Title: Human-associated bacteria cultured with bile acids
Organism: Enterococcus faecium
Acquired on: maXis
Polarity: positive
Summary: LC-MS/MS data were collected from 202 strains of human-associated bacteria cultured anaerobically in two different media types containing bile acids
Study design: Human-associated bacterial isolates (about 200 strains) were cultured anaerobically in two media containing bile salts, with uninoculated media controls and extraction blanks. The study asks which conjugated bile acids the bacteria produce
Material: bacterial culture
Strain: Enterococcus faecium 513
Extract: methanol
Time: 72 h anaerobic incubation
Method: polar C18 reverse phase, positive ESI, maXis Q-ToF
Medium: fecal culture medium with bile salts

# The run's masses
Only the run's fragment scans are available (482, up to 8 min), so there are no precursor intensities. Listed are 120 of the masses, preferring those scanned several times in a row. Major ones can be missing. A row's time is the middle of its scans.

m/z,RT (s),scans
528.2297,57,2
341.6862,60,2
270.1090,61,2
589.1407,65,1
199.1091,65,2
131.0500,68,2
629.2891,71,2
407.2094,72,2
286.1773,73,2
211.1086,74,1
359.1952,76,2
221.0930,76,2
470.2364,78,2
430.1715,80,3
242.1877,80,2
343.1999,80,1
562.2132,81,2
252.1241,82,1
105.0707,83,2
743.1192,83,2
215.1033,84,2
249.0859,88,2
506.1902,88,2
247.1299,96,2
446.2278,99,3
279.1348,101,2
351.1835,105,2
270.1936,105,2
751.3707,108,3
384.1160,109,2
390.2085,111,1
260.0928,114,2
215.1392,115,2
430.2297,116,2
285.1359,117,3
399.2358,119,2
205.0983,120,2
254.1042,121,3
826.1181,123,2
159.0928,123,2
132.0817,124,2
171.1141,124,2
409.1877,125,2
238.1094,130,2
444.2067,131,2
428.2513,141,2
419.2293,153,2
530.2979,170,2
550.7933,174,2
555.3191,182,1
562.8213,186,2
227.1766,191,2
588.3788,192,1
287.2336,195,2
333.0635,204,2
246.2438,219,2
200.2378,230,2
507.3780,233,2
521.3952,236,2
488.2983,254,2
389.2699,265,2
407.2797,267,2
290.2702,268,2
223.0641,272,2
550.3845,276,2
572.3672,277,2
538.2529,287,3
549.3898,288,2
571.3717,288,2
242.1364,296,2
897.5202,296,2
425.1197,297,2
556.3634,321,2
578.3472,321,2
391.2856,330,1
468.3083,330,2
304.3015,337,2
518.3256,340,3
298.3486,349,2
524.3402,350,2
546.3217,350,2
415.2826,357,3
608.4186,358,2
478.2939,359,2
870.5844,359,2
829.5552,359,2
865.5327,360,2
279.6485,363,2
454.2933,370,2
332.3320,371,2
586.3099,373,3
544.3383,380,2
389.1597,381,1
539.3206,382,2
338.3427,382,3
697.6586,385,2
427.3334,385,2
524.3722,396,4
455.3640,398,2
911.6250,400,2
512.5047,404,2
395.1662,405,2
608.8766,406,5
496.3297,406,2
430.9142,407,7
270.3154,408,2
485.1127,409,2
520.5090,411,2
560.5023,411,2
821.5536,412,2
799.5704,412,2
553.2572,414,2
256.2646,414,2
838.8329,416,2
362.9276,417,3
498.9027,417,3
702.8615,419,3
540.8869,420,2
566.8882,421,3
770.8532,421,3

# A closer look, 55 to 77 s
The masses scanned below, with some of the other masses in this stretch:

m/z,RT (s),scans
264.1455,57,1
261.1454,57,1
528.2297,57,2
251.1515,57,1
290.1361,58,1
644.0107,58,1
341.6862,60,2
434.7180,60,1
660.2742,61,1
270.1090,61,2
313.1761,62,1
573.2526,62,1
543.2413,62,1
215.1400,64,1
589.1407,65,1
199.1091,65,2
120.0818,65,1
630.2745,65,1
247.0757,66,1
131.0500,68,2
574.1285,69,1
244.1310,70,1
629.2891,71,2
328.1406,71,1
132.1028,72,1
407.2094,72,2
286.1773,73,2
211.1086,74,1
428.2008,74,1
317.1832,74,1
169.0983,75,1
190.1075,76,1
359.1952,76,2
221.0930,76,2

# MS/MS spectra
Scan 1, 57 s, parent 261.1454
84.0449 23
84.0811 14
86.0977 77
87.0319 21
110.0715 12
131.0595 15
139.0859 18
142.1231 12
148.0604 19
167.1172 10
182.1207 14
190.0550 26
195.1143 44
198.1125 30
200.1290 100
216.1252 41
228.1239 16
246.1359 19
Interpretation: Likely formula C11H20N2O5 ([M+H]+, ion C11H21N2O5+). Confidence 0.73. Likely class: Carboxylic acids and derivatives.
Peak assignments:
  84.0449 = C4H6NO+ loss of C7H15NO4
  84.0811 = C5H10N+ loss of C6H11NO5
  86.0977 = C5H12N+ loss of C6H9NO5
  142.1231 = C8H16NO+ loss of C3H5NO4
  148.0604 = C5H10NO4+ loss of C6H11NO
  195.1143 = C10H15N2O2+
  198.1125 = C10H16NO3+ loss of CH5NO2
  200.1290 = C10H18NO3+ loss of CH3NO2
  216.1252 = C10H18NO4+ loss of CH3NO

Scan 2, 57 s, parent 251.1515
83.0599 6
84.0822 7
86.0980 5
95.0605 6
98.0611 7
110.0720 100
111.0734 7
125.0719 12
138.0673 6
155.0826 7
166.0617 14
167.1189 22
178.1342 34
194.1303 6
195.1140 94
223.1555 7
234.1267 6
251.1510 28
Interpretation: Likely formula C12H18N4O2 ([M+H]+, ion C12H19N4O2+). Confidence 0.84. Likely class: Carboxylic acids and derivatives.
Ranked candidates for C12H18N4O2 [M+H]+:
  Cyclo(histidyl-leucyl), CC(C)CC1NC(=O)C(Cc2cnc[nH]2)NC1=O: 0.37
  other: 0.63
Peak assignments:
  83.0599 = C4H7N2+ loss of C8H12N2O2
  84.0822 = C5H10N+ loss of C7H9N3O2
  86.0980 = C5H12N+ loss of C7H7N3O2
  95.0605 = C5H7N2+ loss of C7H12N2O2
  98.0611 = C5H8NO+ loss of C7H11N3O
  110.0720 = C5H8N3+ loss of C7H11NO2
  125.0719 = C6H9N2O+ loss of C6H10N2O
  138.0673 = C6H8N3O+ loss of C6H11NO
  155.0826 = C7H11N2O2+ loss of C5H8N2
  166.0617 = C7H8N3O2+ loss of C5H11N
  167.1189 = C9H15N2O+ loss of C3H4N2O
  178.1342 = C10H16N3+ loss of C2H3NO2
  194.1303 = C10H16N3O+ loss of C2H3NO
  195.1140 = C10H15N2O2+ loss of C2H4N2
  223.1555 = C11H19N4O+ loss of CO
  234.1267 = C12H16N3O2+ loss of NH3
  251.1510 = C12H19N4O2+ precursor

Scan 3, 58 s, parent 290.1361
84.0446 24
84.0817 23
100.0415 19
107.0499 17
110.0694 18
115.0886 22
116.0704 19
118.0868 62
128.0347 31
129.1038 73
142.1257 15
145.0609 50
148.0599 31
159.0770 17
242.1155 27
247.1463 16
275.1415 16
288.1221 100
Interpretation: Ion formula probably C11H20N3O6+. A better scan would help confirm this. Confidence 0.81.
Peak assignments:
  84.0446 = C4H6NO+
  84.0817 = C5H10N+
  107.0499 = C7H7O+ loss of C4H13N3O5
  116.0704 = C5H10NO2+ loss of C6H10N2O4
  118.0868 = C5H12NO2+ loss of C6H8N2O4
  128.0347 = C5H6NO3+ loss of C6H14N2O3
  129.1038 = C6H13N2O+ loss of C5H7NO5
  145.0609 = C5H9N2O3+ loss of C6H11NO3
  159.0770 = C6H11N2O3+ loss of C5H9NO3
  242.1155 = C10H16N3O4+ loss of CH4O2

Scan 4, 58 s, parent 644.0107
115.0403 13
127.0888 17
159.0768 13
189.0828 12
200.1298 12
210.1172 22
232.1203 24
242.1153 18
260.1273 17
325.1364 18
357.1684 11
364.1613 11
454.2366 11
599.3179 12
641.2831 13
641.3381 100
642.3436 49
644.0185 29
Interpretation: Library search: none. No confident formula. Low-mass fragments fit 159.0768 C6H11N2O3+, 115.0403 C5H7O3+.

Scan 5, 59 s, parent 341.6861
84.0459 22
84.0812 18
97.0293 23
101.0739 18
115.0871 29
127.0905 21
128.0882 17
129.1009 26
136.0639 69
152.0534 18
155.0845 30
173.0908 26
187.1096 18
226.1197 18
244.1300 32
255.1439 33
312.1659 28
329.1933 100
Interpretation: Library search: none. No confident formula. Low-mass fragments fit 115.0871 C5H11N2O+, 84.0812 C5H10N+, 84.0459 C4H6NO+. Possible markers: 84.0812 (lysine or pipecolate immonium), 84.0459 (glutamate or glutamine fragment).

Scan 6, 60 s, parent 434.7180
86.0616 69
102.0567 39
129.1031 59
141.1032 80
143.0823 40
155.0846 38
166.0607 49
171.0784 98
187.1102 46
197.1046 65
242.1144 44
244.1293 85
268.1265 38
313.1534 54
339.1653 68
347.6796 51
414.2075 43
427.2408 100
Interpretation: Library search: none. No confident formula. Low-mass fragments fit 143.0823 C6H11N2O2+, 102.0567 C4H8NO2+, 86.0616 C4H8NO+.

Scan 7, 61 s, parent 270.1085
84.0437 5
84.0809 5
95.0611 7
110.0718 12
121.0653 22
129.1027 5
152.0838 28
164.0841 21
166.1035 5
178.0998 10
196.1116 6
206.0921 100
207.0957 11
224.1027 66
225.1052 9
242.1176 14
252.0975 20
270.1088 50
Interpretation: The ion is C11H16N3O5+. Confidence 0.97. Likely class: Carboxylic acids and derivatives. A better scan would help confirm this.
Peak assignments:
  84.0809 = C5H10N+ loss of C6H6N2O5
  95.0611 = C5H7N2+ loss of C6H9NO5
  110.0718 = C5H8N3+ loss of C6H8O5
  121.0653 = C8H9O+ loss of C3H7N3O4
  129.1027 = C6H13N2O+ loss of C5H3NO4
  164.0841 = C10H12O2+•
  178.0998 = C9H12N3O+ loss of C2H4O4
  270.1088 = C11H16N3O5+ precursor

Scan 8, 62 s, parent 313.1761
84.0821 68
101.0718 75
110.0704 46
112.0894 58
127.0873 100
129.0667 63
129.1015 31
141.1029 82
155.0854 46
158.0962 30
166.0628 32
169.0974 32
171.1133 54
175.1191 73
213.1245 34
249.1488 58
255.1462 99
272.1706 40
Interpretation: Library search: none. No confident formula. Low-mass fragments fit 101.0718 C4H9N2O+, 84.0821 C5H10N+. Possible markers: 84.0821 (lysine or pipecolate immonium).

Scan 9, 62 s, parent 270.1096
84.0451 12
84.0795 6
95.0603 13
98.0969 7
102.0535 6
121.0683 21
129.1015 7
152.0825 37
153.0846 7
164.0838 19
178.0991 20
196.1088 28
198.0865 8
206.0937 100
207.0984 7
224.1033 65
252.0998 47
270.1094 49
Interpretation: The ion is C11H16N3O5+. Confidence 0.99. Likely class: Carboxylic acids and derivatives.
Peak assignments:
  84.0451 = C4H6NO+ loss of C7H10N2O4
  95.0603 = C5H7N2+ loss of C6H9NO5
  98.0969 = C6H12N+ loss of C5H4N2O5
  152.0825 = C7H10N3O+ loss of C4H6O4
  164.0838 = C8H10N3O+ loss of C3H6O4
  178.0991 = C9H12N3O+ loss of C2H4O4
  196.1088 = C9H14N3O2+ loss of C2H2O3
  206.0937 = C10H12N3O2+ loss of CH2O2 + H2O
  224.1033 = C10H14N3O3+ loss of CH2O2
  252.0998 = C11H14N3O4+ loss of H2O
  270.1094 = C11H16N3O5+ precursor

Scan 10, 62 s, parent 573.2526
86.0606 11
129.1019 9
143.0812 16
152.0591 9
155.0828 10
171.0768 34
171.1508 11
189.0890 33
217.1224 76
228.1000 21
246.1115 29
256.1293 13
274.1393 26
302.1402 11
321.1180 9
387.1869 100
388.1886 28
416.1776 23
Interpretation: Likely formula C23H36N6O11 ([M+H]+, ion C23H37N6O11+). Confidence 0.90. Likely class: Carboxylic acids and derivatives. A better scan would help confirm this.
Ranked candidates for C23H36N6O11 [M+H]+:
  CC(O)C(NC(=O)C1CCCN1C(=O)CNC(=O)C1CC(O)CN1C(=O)C(CCC(=O)O)NC(=O)CN)C(=O)O (in silico): 0.13
  other: 0.87
Peak assignments:
  86.0606 = C4H8NO+
  155.0828 = C7H11N2O2+
  171.0768 = C7H11N2O3+
  171.1508 = C9H19N2O+
  228.1000 = C9H14N3O4+

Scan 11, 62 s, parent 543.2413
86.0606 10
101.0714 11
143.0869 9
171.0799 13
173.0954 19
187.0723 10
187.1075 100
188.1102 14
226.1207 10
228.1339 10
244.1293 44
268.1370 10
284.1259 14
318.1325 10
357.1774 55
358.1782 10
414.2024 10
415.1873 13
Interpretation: Likely formula C22H34N6O10 ([M+H]+, ion C22H35N6O10+). A better scan would help confirm this. Confidence 0.86.
Peak assignments:
  86.0606 = C4H8NO+
  101.0714 = C4H9N2O+
  143.0869 = C11H11+
  171.0799 = C10H9N3+•
  173.0954 = C10H11N3+•
  187.0723 = C7H11N2O4+
  226.1207 = C10H16N3O3+
  228.1339 = C8H16N6O2+•
  284.1259 = C12H18N3O5+
  318.1325 = C12H20N3O7+
  414.2024 = C17H28N5O7+ loss of C5H7NO3

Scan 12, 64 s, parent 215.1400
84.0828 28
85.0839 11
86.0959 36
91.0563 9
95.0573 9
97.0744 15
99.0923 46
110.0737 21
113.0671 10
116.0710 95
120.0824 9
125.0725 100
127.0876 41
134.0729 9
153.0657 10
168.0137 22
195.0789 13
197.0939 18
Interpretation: Likely formula C10H18N2O3 ([M+H]+, ion C10H19N2O3+). Confidence 0.90. Likely class: Carboxylic acids and derivatives. A better scan would help confirm this.
Ranked candidates for C10H18N2O3 [M+H]+:
  Valylproline, CC(C)C(N)C(=O)N1CCCC1C(=O)O: 0.22
  other: 0.78
Peak assignments:
  86.0959 = C5H12N+ loss of C5H7NO3
  99.0923 = C5H11N2+ loss of C5H8O3
  116.0710 = C5H10NO2+ loss of C5H9NO
  120.0824 = C8H10N+
  125.0725 = C6H9N2O+ loss of C4H10O2
  127.0876 = C6H11N2O+ loss of C4H8O2
  153.0657 = C7H9N2O2+

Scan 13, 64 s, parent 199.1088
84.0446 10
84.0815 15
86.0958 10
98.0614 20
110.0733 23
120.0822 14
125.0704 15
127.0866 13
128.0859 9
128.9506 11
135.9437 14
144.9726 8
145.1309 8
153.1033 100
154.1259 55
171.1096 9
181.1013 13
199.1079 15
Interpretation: Likely formula C9H14N2O3 ([M+H]+, ion C9H15N2O3+). Confidence 0.78.
Peak assignments:
  84.0446 = C4H6NO+ loss of C5H9NO2
  84.0815 = C5H10N+ loss of C4H5NO3
  98.0614 = C5H8NO+ loss of C4H7NO2
  120.0822 = C8H10N+ loss of CH5NO3
  127.0866 = C6H11N2O+ loss of C3H4O2
  153.1033 = C8H13N2O+ loss of CH2O2
  199.1079 = C9H15N2O3+ precursor

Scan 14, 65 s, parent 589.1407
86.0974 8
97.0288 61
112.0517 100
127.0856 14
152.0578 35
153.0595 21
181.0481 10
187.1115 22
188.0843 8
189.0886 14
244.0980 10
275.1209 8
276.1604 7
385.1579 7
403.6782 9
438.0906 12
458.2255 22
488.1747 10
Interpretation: [M+H]+ of C19H25N8O12P; a weak lead is Nc1ccn(C2OC(COP(=O)(O)OC3C(CO)OC(n4cnc5c(=O)[nH]c(N)nc54)C3O)C(O)C2O)c(=O)n1 or something close to it. Confidence 0.50.
Ranked candidates for C19H25N8O12P [M+H]+:
  Nc1ccn(C2OC(COP(=O)(O)OC3C(CO)OC(n4cnc5c(=O)[nH]c(N)nc54)C3O)C(O)C2O)c(=O)n1: 0.34
  Nc1ccn(C2OC(COP(=O)(O)OC3C(O)C(CO)OC3n3cnc4c(=O)[nH]c(N)nc43)C(O)C2O)c(=O)n1: 0.19
  Nc1ccn(C2OC(CO)C(OP(=O)(O)OCC3OC(n4cnc5c(=O)[nH]c(N)nc54)C(O)C3O)C2O)c(=O)n1: 0.13
  N=c1ccn(C2OC(CO)C(O)C2OP(=O)(O)OCC2OC(n3cnc4c(O)nc(=N)[nH]c43)C(O)C2O)c(O)n1: 0.05
  N=C1N=C2C(N=CN2C2OC(CO)C(C(OP(=O)(O)O)C3OC(n4ccc(N)nc4=O)C(O)C3O)C2O)C(=O)N1: 0.04
  other: 0.25
Peak assignments:
  86.0974 = C5H12N+
  97.0288 = C5H5O2+
  112.0517 = C4H6N3O+
  152.0578 = C5H6N5O+

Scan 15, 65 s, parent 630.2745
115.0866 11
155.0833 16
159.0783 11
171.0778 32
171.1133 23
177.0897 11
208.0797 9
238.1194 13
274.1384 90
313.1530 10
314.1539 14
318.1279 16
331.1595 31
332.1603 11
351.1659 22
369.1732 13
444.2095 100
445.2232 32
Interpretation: Likely formula C25H39N7O12 ([M+H]+, ion C25H40N7O12+). A better scan would help confirm this. Confidence 0.81.
Ranked candidates for C25H39N7O12 [M+H]+:
  CC(O)C(NC(=O)C1CCCN1C(=O)CNC(=O)C1CC(O)CN1C(=O)C(CCC(=O)O)NC(=O)CN)C(=O)NCC(=O)O (in silico): 0.12
  other: 0.88
Peak assignments:
  115.0866 = C5H11N2O+
  155.0833 = C7H11N2O2+
  159.0783 = C6H11N2O3+
  171.0778 = C7H11N2O3+
  171.1133 = C8H15N2O2+
  177.0897 = C7H9N6+
  238.1194 = C11H16N3O3+
  274.1384 = C6H20N5O7+

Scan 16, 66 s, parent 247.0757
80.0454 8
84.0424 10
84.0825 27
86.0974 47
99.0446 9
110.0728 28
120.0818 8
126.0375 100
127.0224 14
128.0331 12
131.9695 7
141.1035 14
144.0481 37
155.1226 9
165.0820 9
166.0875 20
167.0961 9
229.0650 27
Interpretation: Ion formula probably C9H15N2O4S+. A better scan would help confirm this. Confidence 0.64.
Peak assignments:
  86.0974 = C5H12N+ loss of C4H3NO4S
  99.0446 = C5H7O2+ loss of C4H8N2O2S
  120.0818 = C8H10N+ loss of CH5NO4S
  126.0375 = C6H8NS+ loss of C3H7NO4
  127.0224 = C6H7OS+ loss of C3H8N2O3
  141.1035 = C7H13N2O+ loss of C2H2O3S
  144.0481 = C6H10NOS+ loss of C3H5NO3
  166.0875 = C9H12NO2+ loss of H3NO2S
  229.0650 = C9H13N2O3S+ loss of H2O

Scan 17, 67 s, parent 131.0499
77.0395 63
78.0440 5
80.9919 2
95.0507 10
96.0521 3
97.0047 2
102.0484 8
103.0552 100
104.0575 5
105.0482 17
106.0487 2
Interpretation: The ion is C9H7O+. A better scan would help confirm this. Confidence 0.98.
Peak assignments:
  77.0395 = C6H5+ loss of C3H2O
  103.0552 = C8H7+ loss of CO

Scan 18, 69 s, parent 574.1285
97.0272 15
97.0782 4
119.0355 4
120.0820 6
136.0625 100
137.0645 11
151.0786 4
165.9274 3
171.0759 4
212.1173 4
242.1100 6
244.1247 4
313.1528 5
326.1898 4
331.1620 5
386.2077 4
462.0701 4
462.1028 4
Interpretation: Likely formula C19H24N7O12P ([M+H]+, ion C19H25N7O12P+). Confidence 0.72.
Ranked candidates for C19H24N7O12P [M+H]+:
  Nc1ncnc2c1ncn2C1OC(CO)C(OP(=O)(O)OCC2OC(n3ccc(=O)[nH]c3=O)C(O)C2O)C1O: 0.15
  Uridylyladenosine, Nc1ncnc2c1ncn2C1OC(COP(=O)(O)OC2C(CO)OC(n3ccc(=O)[nH]c3=O)C2O)C(O)C1O: 0.09
  Nc1ncnc2c1ncn2C1OC(COP(=O)(O)OC2C(O)C(CO)OC2n2ccc(O)nc2=O)C(O)C1O: 0.06
  Nc1ncnc2c1ncn2C1OC(CC2(n3ccc(=O)[nH]c3=O)OC(COP(=O)(O)O)C(O)C2O)C(O)C1O: 0.06
  Nc1ncnc2c1ncn2C1OC(CC(OP(=O)(O)O)C2OC(n3ccc(=O)[nH]c3=O)C(O)C2O)C(O)C1O: 0.05
  other: 0.59
Peak assignments:
  120.0820 = C8H10N+
  136.0625 = C5H6N5+

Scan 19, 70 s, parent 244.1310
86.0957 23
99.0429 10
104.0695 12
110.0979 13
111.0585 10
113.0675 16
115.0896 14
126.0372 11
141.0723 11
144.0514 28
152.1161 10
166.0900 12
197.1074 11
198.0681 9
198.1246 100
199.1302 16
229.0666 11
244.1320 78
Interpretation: Ion formula probably C10H18N3O4+. A better scan would help confirm this.

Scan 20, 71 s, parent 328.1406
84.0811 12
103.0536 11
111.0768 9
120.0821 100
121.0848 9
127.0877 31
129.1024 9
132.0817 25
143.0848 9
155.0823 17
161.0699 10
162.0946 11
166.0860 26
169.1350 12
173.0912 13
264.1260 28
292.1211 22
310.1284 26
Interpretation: Likely formula C15H21NO7 ([M+H]+, ion C15H22NO7+). A better scan would help confirm this. Confidence 0.73.
Peak assignments:
  84.0811 = C5H10N+
  120.0821 = C8H10N+
  132.0817 = C9H10N+ loss of C6H12O7
  264.1260 = C14H18NO4+ loss of CH2O2 + H2O
  292.1211 = C15H18NO5+ loss of 2 H2O
  310.1284 = C15H20NO6+ loss of H2O

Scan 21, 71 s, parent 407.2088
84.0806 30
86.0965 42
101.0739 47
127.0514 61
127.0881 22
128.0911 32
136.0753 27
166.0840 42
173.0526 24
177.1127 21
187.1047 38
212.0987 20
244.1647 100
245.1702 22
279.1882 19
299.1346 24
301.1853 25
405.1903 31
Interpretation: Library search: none. No confident formula. Low-mass fragments fit 127.0881 C6H11N2O+, 86.0965 C5H12N+, 84.0806 C5H10N+. Possible markers: 86.0965 (leucine or isoleucine immonium), 84.0806 (lysine or pipecolate immonium).

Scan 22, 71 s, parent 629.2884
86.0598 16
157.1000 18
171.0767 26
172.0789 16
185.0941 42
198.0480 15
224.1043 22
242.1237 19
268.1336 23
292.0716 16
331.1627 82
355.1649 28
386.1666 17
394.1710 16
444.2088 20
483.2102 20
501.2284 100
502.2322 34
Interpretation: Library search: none. No confident formula. Low-mass fragments fit 86.0598 C4H8NO+.

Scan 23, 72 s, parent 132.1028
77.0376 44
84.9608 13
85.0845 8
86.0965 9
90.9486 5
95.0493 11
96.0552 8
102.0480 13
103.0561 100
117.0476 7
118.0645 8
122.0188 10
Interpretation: The ion is C6H14NO2+. Much of the strong signal is not assigned to this ion.

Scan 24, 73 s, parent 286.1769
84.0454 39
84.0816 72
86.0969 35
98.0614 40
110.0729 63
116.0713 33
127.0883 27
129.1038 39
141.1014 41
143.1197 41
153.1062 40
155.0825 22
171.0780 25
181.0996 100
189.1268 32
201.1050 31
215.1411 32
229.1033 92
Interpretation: Likely formula C13H23N3O4 ([M+H]+, ion C13H24N3O4+). A better scan would help confirm this. Confidence 0.89.
Ranked candidates for C13H23N3O4 [M+H]+:
  CC(C)CC(N)C(=O)NCC(=O)N1CCCC1C(=O)O: 0.07
  Gly-Leu-Pro, CC(C)CC(NC(=O)CN)C(=O)N1CCCC1C(=O)O: 0.04
  other: 0.89
Peak assignments:
  84.0454 = C4H6NO+
  84.0816 = C5H10N+
  86.0969 = C5H12N+
  98.0614 = C5H8NO+ loss of C8H16N2O3
  110.0729 = C5H8N3+ loss of C8H16O4
  116.0713 = C5H10NO2+ loss of C8H14N2O2
  127.0883 = C6H11N2O+ loss of C7H13NO3
  129.1038 = C6H13N2O+ loss of C7H11NO3
  143.1197 = C7H15N2O+ loss of C6H9NO3
  155.0825 = C7H11N2O2+ loss of C6H13NO2
  171.0780 = C7H11N2O3+ loss of C6H13NO
  189.1268 = C11H15N3+•
  215.1411 = C10H19N2O3+ loss of C3H5NO

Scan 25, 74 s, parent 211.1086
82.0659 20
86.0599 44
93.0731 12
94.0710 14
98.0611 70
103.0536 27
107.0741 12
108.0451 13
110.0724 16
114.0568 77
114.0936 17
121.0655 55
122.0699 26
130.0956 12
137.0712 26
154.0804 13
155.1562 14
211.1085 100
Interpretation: Ion formula probably C10H15N2O3+. Confidence 0.52.
Ranked candidates for C10H14N2O3 [M+H]+:
  Cyclic-Pro-hyp, O=C1C2CC(O)CN2C(=O)C2CCCN12: 0.21
  other: 0.79
Peak assignments:
  82.0659 = C5H8N+ loss of C5H7NO3
  86.0599 = C4H8NO+ loss of C6H7NO2
  98.0611 = C5H8NO+ loss of C5H7NO2
  107.0741 = C7H9N+•
  108.0451 = C6H6NO+ loss of C4H9NO2
  121.0655 = C8H9O+ loss of C2H6N2O2
  137.0712 = C7H9N2O+ loss of C3H6O2
  211.1085 = C10H15N2O3+ precursor

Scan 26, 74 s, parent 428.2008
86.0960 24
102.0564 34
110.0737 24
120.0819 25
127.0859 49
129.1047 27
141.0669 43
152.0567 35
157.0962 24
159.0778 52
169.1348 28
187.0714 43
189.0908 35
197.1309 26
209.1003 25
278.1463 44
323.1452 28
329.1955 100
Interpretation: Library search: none. No confident formula. Low-mass fragments fit 120.0819 C8H10N+, 102.0564 C4H8NO2+, 86.0960 C5H12N+. Possible markers: 120.0819 (phenylalanine immonium), 86.0960 (leucine or isoleucine immonium).

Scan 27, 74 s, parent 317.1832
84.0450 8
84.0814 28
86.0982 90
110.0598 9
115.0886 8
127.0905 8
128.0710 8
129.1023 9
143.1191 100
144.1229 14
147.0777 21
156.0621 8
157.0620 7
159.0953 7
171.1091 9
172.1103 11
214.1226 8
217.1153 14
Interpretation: Likely formula C13H24N4O5 ([M+H]+, ion C13H25N4O5+). A better scan would help confirm this. Confidence 0.71.
Ranked candidates for C13H24N4O5 [M+H]+:
  Gly-Leu-Gln, CC(C)CC(NC(=O)CN)C(=O)NC(CCC(N)=O)C(=O)O: 0.06
  Gly-Ile-Gln, CCC(C)C(NC(=O)CN)C(=O)NC(CCC(N)=O)C(=O)O: 0.03
  CCC(C)C(NC(=O)CNC(=O)CN)C(=O)NC(C)C(=O)O: 0.03
  other: 0.88
Peak assignments:
  84.0450 = C4H6NO+
  84.0814 = C5H10N+
  128.0710 = C6H10NO2+ loss of C7H15N3O3
  129.1023 = C6H13N2O+ loss of C7H12N2O4
  143.1191 = C7H15N2O+ loss of C6H10N2O4
  147.0777 = C5H11N2O3+ loss of C8H14N2O2
  157.0620 = C6H9N2O3+ loss of C7H16N2O2

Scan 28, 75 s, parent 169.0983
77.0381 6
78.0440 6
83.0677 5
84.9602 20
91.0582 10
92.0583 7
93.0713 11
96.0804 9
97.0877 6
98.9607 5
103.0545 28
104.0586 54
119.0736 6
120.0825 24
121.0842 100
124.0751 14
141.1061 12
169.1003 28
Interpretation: Ion formula probably C8H13N2O2+.

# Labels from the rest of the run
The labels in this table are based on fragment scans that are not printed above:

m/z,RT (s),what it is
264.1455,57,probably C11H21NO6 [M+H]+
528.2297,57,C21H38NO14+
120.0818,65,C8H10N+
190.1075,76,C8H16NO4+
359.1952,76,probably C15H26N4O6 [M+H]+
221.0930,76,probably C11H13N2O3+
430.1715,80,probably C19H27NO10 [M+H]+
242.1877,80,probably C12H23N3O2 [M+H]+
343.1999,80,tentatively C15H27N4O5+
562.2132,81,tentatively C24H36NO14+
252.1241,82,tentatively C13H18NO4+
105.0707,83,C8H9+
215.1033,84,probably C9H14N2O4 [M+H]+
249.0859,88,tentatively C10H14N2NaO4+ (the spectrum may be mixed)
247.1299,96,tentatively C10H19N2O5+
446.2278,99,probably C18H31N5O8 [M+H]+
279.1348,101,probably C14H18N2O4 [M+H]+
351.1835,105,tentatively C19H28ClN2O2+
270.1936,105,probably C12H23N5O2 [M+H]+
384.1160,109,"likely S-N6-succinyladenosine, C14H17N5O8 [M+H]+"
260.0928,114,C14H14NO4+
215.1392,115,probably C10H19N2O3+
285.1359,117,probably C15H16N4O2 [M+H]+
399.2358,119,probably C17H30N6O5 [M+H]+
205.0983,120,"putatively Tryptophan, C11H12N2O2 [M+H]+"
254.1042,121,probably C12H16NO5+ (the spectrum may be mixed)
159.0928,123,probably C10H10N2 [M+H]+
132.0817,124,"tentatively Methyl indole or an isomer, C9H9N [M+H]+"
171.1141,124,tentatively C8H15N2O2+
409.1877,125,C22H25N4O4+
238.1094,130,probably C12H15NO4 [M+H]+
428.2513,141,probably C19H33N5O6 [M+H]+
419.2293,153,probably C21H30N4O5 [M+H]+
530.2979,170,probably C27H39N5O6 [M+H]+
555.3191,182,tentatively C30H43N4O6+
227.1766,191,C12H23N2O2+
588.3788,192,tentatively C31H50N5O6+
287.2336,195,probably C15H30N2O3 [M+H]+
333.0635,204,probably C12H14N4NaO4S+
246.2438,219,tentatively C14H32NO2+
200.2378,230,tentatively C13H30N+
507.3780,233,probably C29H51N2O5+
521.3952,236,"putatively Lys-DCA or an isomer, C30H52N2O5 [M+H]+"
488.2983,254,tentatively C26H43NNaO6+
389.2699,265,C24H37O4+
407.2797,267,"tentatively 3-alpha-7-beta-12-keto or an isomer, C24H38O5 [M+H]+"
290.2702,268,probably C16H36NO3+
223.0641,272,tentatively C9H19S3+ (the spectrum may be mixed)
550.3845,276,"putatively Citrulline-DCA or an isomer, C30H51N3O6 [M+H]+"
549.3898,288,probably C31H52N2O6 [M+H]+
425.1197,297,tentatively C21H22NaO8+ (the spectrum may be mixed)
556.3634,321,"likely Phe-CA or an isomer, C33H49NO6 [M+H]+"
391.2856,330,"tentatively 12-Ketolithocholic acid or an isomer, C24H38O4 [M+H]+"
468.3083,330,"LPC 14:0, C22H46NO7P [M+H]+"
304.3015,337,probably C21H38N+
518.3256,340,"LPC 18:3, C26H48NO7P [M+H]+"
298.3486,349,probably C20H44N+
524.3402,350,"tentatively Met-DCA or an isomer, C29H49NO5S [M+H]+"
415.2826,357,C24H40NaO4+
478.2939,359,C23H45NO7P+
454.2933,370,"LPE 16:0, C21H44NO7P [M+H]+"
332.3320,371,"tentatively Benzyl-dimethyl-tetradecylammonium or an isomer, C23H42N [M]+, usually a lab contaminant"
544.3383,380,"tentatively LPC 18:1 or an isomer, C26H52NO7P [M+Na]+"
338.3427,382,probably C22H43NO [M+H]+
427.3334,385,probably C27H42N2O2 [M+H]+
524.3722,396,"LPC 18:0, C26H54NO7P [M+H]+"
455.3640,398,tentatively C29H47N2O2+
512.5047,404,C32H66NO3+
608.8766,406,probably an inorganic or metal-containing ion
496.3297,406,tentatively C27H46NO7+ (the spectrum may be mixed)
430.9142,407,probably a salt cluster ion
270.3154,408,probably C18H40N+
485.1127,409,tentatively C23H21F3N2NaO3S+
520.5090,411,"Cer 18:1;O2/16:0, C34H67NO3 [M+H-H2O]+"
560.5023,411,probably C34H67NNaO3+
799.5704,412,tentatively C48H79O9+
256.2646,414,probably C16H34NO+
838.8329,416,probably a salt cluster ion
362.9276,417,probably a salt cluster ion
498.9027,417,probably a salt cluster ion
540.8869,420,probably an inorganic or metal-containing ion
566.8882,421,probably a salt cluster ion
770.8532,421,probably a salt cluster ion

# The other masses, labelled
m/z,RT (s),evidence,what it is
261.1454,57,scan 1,probably C11H20N2O5 [M+H]+
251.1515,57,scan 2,probably C12H18N4O2 [M+H]+
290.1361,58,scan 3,tentatively C11H20N3O6+
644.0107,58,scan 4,no label
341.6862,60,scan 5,no label
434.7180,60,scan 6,no label
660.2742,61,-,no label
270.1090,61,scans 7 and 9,probably C11H16N3O5+
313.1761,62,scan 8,no label
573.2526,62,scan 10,probably C23H36N6O11 [M+H]+
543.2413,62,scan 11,probably C22H34N6O10 [M+H]+
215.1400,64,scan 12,probably C10H18N2O3 [M+H]+
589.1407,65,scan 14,"tentatively Nc1ccn(C2OC(COP(=O)(O)OC3C(CO)OC(n4cnc5c(=O)[nH]c(N)nc54)C3O)C(O)C2O)c(=O)n1 or an isomer, C19H25N8O12P [M+H]+"
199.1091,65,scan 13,probably C9H14N2O3 [M+H]+
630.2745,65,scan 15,probably C25H39N7O12 [M+H]+
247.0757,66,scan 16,tentatively C9H15N2O4S+
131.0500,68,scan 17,probably C9H7O+
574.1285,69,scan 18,probably C19H24N7O12P [M+H]+
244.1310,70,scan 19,tentatively C10H18N3O4+
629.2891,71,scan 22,no label
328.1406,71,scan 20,probably C15H21NO7 [M+H]+
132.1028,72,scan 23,probably C6H14NO2+ (the spectrum may be mixed)
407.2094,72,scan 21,no label
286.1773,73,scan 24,probably C13H23N3O4 [M+H]+
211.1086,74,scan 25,tentatively C10H15N2O3+
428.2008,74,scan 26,no label
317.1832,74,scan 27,probably C13H24N4O5 [M+H]+
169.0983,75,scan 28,tentatively C8H13N2O2+
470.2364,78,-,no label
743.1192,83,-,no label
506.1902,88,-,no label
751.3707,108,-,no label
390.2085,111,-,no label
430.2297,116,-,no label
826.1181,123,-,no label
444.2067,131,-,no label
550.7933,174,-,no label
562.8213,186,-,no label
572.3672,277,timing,probably [M+Na]+ of the molecule that gives 550.3845 (putatively Citrulline-DCA or an isomer)
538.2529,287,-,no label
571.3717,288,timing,probably [M+Na]+ of the molecule that gives 549.3898 (C31H52N2O6)
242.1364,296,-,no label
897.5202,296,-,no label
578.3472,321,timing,probably [M+Na]+ of the molecule that gives 556.3634 (likely Phe-CA or an isomer)
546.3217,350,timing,probably [M+Na]+ of the molecule that gives 524.3402 (tentatively Met-DCA or an isomer)
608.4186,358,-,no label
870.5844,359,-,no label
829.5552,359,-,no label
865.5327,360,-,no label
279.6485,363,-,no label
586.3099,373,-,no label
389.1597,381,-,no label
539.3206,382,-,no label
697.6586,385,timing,probably [2M+Na]+ of the molecule that gives 338.3427 (C22H43NO)
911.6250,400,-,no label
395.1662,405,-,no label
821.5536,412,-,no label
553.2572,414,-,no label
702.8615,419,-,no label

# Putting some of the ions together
- At 276 s, 2 masses probably come from one molecule, putatively Citrulline-DCA or an isomer (C30H51N3O6): 550.3845 [M+H]+ and 572.3672 [M+Na]+.
- At 288 s, 2 masses probably come from one molecule, C31H52N2O6: 549.3898 [M+H]+ and 571.3717 [M+Na]+.
- At 321 s, 2 masses probably come from one molecule, likely Phe-CA or an isomer (C33H49NO6): 556.3634 [M+H]+ and 578.3472 [M+Na]+.
- At 350 s, 2 masses probably come from one molecule, tentatively Met-DCA or an isomer (C29H49NO5S): 524.3402 [M+H]+ and 546.3217 [M+Na]+.
- At 382 s, 2 masses probably come from one molecule, C22H43NO: 338.3427 [M+H]+ and 697.6586 [2M+Na]+.